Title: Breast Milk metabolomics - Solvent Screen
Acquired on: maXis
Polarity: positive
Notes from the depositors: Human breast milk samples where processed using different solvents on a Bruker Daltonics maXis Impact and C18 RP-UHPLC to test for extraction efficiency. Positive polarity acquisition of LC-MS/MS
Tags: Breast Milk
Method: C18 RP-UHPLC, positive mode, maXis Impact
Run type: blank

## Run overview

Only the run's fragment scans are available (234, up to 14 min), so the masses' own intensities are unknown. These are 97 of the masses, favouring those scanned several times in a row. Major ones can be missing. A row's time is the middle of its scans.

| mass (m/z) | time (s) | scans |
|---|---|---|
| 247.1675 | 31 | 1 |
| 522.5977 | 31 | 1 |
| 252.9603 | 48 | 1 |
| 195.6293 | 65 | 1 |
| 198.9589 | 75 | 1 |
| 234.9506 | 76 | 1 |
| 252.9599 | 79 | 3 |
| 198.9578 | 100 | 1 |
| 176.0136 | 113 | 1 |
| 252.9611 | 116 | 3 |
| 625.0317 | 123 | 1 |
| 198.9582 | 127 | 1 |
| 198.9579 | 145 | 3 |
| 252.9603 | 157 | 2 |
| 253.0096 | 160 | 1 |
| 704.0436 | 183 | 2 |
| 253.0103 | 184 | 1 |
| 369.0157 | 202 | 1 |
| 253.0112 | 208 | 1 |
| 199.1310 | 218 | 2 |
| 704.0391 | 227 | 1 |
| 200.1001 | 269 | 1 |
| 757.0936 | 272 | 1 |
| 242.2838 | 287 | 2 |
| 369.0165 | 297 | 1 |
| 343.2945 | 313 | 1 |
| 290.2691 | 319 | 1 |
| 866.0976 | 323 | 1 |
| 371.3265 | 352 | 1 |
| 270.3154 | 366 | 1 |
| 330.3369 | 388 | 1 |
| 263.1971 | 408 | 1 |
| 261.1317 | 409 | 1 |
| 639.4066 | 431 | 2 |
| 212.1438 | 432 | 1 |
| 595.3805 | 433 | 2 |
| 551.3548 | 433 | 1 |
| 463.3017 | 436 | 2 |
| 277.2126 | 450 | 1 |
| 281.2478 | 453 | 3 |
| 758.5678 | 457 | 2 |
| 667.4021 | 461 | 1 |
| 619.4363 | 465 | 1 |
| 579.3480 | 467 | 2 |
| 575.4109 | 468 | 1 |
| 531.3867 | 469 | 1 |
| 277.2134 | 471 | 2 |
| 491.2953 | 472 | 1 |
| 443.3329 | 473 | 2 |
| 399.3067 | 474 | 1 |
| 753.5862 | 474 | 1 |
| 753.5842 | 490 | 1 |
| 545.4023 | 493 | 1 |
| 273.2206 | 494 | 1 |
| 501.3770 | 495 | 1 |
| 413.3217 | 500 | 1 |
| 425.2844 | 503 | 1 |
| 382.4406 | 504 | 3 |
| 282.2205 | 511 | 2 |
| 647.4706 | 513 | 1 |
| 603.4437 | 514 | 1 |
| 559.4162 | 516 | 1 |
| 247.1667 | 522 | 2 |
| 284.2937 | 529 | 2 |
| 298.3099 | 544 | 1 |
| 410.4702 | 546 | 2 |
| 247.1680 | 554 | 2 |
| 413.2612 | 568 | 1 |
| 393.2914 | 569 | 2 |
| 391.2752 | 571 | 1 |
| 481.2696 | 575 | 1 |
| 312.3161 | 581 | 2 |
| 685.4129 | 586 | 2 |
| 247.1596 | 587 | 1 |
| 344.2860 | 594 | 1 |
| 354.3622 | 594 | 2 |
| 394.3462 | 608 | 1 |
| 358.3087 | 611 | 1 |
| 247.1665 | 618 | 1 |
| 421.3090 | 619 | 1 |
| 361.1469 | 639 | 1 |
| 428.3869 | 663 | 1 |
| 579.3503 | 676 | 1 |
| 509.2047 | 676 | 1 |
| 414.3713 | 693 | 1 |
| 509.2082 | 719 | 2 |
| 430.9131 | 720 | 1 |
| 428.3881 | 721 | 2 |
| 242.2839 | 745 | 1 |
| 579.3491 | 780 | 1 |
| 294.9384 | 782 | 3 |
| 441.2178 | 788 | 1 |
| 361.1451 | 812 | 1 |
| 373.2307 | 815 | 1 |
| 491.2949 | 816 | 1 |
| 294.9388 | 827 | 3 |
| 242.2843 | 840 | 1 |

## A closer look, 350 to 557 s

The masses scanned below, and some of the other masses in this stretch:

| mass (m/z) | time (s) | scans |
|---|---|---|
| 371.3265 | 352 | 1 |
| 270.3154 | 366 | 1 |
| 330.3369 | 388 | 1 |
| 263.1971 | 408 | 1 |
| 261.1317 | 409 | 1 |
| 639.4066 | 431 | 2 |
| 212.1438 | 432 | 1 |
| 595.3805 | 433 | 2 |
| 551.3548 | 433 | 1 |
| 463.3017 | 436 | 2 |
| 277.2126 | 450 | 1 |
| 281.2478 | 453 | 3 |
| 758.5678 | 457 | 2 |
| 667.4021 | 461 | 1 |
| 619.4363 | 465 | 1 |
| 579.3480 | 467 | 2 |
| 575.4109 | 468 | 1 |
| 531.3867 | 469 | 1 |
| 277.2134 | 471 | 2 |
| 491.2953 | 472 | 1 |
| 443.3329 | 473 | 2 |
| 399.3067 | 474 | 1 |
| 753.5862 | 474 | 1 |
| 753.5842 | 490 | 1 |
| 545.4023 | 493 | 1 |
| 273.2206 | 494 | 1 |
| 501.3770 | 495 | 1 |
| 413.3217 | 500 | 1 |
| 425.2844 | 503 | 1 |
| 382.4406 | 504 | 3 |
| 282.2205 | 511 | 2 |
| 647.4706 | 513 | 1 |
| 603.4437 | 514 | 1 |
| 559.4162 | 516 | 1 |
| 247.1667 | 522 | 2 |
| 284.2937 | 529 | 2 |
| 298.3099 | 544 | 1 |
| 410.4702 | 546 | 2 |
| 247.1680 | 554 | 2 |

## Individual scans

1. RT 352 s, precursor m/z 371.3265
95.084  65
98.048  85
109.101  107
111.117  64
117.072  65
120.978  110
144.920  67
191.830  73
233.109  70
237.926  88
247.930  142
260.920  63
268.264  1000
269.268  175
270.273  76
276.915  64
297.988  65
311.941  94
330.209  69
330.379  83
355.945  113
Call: Assigned ions: 268.264 C17H34NO+, 111.117 C8H15+, 109.101 C8H13+, 95.084 C7H11+. Composition C21H43N2O3+; not identified further.

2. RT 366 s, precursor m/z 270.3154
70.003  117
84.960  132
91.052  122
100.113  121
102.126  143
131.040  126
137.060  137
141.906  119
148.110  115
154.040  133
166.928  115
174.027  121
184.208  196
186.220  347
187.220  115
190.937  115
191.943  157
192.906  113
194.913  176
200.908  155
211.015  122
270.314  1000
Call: Ion formula probably C18H40N+. Some main peaks are unassigned, so the spectrum may be mixed.

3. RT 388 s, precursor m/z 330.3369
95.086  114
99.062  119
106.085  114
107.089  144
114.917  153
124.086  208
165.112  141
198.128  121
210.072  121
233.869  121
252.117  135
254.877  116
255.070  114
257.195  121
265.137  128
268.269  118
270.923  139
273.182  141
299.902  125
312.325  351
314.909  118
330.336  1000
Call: Losses from the precursor: H2O to 312.325. Fragments: 312.325 C20H42NO+, 95.086 C7H11+. Ion formula probably C20H44NO2+. Some main peaks are unassigned, so the spectrum may be mixed.

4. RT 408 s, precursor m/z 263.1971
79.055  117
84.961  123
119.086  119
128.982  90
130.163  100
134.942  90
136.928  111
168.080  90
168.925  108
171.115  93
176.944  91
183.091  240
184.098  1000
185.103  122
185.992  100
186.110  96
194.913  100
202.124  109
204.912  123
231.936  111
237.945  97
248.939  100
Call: Formula: undetermined. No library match.

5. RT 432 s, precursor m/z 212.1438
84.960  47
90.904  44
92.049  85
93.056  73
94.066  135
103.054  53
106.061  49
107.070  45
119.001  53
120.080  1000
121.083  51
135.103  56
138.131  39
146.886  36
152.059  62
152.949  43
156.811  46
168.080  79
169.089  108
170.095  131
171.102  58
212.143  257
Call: Fragments: 170.095 C12H12N+, 120.080 C8H10N+, 94.066 C6H8N+, 92.049 C6H6N+. C15H18N+; most likely C15H17N as [M+H]+. No structure assigned.

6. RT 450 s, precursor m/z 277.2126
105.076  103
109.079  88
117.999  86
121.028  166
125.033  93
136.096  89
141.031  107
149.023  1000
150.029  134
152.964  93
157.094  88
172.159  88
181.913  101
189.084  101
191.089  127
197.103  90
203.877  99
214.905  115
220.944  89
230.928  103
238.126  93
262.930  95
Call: Formula: undetermined. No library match.

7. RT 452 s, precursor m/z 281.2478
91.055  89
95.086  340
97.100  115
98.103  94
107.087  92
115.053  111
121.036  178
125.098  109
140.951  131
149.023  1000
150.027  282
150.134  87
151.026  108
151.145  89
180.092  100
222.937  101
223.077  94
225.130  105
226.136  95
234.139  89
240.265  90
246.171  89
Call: Fragments: 107.087 C8H11+, 97.100 C7H13+, 95.086 C7H11+. Ion formula probably C18H33O2+. Some main peaks are unassigned, so the spectrum may be mixed.

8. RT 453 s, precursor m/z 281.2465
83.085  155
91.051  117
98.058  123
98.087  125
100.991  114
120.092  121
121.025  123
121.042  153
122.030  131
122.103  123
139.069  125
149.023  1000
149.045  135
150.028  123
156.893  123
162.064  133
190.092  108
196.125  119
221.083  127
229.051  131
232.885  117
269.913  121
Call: Ion formula probably C18H33O2+. This scan alone may not settle the call. Some main peaks are unassigned, so the spectrum may be mixed.

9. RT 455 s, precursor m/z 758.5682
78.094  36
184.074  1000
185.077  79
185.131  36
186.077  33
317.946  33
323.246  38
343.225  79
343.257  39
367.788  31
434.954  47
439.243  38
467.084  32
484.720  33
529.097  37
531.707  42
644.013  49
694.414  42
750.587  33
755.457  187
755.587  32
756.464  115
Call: [M+H]+ of PC 34:2, C42H80NO8P (rule-based lipid annotation). Only the total of carbons and double bonds is known.

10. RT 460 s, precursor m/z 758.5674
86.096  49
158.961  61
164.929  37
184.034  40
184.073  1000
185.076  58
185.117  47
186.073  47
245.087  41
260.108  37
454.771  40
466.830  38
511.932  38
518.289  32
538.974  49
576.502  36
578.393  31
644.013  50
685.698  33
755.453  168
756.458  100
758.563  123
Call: Assigned product ions: 185.117 C10H17O3+, 184.073 C5H15NO4P+, 86.096 C5H12N+. Lipid: PC 34:2 (C42H80NO8P, [M+H]+).

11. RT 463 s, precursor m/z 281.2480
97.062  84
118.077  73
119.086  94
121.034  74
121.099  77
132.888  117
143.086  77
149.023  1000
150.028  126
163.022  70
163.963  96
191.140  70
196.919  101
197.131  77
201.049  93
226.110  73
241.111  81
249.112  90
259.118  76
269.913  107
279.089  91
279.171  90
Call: Ion formula probably C18H33O2+. This scan alone may not settle the call. Some main peaks are unassigned, so the spectrum may be mixed.

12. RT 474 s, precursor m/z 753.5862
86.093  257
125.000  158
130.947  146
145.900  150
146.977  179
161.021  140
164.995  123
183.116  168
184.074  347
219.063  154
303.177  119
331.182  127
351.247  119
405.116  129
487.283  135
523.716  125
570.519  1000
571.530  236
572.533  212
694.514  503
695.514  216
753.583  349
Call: Losses from the precursor: C3H9N to 694.514. Assigned product ions: 695.514 C37H73N2NaO6P+, 694.514 C38H74NNaO6P+. Ion formula probably C41H83N2NaO6P+.

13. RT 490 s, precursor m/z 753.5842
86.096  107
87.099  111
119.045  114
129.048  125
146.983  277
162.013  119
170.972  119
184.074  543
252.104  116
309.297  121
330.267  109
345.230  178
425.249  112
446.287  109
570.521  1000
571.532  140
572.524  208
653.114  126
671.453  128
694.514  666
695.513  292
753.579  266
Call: Losses from the precursor: C3H9N to 694.514. Formula: undetermined. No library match.

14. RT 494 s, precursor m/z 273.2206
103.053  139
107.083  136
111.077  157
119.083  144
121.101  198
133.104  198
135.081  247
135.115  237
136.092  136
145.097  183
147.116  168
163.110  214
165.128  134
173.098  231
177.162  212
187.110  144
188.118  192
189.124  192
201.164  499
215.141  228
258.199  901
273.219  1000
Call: Assigned product ions: 201.164 C15H21+, 163.110 C11H15O+, 135.115 C10H15+, 135.081 C9H11O+. Ion formula probably C19H29O+.

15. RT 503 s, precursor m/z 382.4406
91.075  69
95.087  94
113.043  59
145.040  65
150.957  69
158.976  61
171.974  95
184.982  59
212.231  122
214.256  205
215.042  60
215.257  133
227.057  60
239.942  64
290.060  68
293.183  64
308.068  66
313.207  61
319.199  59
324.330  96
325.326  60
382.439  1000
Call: Formula: undetermined. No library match.

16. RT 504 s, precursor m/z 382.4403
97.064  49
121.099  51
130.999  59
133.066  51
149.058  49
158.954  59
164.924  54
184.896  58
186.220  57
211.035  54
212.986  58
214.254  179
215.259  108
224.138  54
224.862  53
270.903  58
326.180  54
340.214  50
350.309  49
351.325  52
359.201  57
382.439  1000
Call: Ion formula probably C26H56N+.

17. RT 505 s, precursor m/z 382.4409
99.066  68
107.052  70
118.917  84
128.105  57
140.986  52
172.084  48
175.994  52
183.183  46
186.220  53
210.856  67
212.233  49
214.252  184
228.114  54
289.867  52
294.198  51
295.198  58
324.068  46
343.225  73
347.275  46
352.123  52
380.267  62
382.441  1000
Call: Peaks explained: 214.252 C14H32N+, 186.220 C12H28N+. Ion formula probably C26H56N+.

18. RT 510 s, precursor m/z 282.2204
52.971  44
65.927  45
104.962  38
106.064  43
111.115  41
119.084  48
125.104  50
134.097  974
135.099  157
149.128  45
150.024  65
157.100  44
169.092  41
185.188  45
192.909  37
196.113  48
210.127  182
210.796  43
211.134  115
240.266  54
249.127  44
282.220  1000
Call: Assigned ions: 210.127 C15H16N+, 196.113 C14H14N+, 134.097 C9H12N+. C20H28N+; most likely C20H27N as [M+H]+. No structure assigned.
Ranked candidates for C20H27N [M+H]+: DBDPA, CC(C)(C)c1ccc(Nc2ccc(C(C)(C)C)cc2)cc1 (0.43); N-phenyl-4-(2,4,4-trimethylpentan-2-yl)aniline, CC(C)(C)CC(C)(C)c1ccc(Nc2ccccc2)cc1 (0.25); something else (0.32)

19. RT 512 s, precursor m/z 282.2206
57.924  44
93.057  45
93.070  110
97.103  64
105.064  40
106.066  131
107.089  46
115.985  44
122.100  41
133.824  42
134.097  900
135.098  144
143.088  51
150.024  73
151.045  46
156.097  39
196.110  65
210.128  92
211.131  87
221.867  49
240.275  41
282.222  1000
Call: Assigned product ions: 134.097 C9H12N+, 106.066 C7H8N+. Tentatively DBDPA, CC(C)(C)c1ccc(Nc2ccc(C(C)(C)C)cc2)cc1 (C20H27N, [M+H]+).
Ranked candidates for C20H27N [M+H]+: DBDPA, CC(C)(C)c1ccc(Nc2ccc(C(C)(C)C)cc2)cc1 (0.52); N-phenyl-4-(2,4,4-trimethylpentan-2-yl)aniline, CC(C)(C)CC(C)(C)c1ccc(Nc2ccccc2)cc1 (0.17); something else (0.31)

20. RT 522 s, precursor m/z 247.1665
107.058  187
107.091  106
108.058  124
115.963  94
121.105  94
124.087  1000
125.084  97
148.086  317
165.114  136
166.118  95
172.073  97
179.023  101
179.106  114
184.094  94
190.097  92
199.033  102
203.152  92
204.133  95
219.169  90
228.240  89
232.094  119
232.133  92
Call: Fragment formulas: 165.114 C8H13N4+, 148.086 C8H10N3+, 124.087 C6H10N3+. Ion formula probably C12H19N6+.

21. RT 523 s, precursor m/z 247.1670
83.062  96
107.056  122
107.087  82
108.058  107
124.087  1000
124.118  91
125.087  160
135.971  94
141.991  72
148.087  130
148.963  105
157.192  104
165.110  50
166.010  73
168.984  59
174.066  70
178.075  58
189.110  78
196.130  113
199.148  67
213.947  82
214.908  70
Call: Ion formula probably C12H19N6+. This scan alone may not settle the call.

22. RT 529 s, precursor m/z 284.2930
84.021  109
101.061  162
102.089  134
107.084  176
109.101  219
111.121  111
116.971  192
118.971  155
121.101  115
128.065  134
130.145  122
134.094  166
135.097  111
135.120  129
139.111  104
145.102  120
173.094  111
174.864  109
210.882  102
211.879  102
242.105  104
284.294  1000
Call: Ion formula probably C18H38NO+. This scan alone may not settle the call. Some main peaks are unassigned, so the spectrum may be mixed.

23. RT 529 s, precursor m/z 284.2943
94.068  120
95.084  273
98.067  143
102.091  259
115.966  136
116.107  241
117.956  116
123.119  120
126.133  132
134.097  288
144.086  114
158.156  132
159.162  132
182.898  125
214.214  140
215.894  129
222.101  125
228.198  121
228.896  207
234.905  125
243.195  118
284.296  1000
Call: Peaks explained: 102.091 C5H12NO+, 95.084 C7H11+. Ion formula probably C18H38NO+.

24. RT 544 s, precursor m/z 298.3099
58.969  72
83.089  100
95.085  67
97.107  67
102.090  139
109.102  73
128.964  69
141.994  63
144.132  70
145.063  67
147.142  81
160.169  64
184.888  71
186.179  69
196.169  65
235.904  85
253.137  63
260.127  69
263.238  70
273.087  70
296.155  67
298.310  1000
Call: Fragments: 109.102 C8H13+, 102.090 C5H12NO+, 95.085 C7H11+. Ion formula probably C19H40NO+.

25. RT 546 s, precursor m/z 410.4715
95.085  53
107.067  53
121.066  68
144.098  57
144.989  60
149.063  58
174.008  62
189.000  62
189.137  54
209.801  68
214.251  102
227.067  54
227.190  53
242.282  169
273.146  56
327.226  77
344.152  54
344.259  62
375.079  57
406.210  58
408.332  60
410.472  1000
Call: Assigned product ions: 242.282 C16H36N+, 214.251 C14H32N+. Ion formula probably C28H60N+.

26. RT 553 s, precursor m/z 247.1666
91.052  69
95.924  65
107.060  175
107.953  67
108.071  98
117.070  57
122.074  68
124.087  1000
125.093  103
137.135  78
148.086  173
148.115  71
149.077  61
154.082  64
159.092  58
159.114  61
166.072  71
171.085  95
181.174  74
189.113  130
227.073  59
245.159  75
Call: Ion formula probably C16H23O2+. This scan alone may not settle the call.

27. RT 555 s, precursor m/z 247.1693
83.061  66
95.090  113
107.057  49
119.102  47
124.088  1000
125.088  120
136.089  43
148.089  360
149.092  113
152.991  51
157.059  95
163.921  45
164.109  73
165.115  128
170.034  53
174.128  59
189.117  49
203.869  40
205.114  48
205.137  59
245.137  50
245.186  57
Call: Ion formula probably C16H23O2+. This scan alone may not settle the call.

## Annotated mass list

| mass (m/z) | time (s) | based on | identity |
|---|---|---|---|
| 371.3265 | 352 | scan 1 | C21H43N2O3+ |
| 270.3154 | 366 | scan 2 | tentatively C18H40N+ (the spectrum may be mixed) |
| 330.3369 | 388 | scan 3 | tentatively C20H44NO2+ (the spectrum may be mixed) |
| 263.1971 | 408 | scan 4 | not assigned |
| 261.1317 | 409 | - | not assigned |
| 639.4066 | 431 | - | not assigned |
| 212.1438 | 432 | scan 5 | probably C15H17N [M+H]+ |
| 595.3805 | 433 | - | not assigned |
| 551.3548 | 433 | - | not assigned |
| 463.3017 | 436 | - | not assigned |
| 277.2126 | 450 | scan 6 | not assigned |
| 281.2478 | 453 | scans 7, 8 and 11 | tentatively C18H33O2+ (the spectrum may be mixed) |
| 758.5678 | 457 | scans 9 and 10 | PC 34:2, C42H80NO8P [M+H]+ |
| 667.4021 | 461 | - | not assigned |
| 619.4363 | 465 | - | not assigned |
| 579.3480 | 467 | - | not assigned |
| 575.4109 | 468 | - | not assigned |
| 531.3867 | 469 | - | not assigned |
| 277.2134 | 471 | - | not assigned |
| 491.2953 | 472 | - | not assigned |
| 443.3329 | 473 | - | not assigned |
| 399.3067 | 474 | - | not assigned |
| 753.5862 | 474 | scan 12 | tentatively C41H83N2NaO6P+ |
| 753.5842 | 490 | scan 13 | not assigned |
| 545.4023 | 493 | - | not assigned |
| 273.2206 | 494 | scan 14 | tentatively C19H29O+ |
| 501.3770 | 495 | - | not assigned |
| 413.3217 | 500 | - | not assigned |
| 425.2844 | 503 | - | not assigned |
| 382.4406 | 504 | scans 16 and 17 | tentatively C26H56N+ |
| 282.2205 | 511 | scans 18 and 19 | tentatively DBDPA, C20H27N [M+H]+, usually a lab contaminant |
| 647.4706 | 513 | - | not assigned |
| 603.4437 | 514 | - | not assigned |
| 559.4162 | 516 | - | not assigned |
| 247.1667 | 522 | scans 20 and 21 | tentatively C12H19N6+ |
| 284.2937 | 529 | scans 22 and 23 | tentatively C18H38NO+ (the spectrum may be mixed) |
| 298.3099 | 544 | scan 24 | tentatively C19H40NO+ |
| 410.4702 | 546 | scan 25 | tentatively C28H60N+ |
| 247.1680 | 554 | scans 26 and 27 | tentatively C16H23O2+ |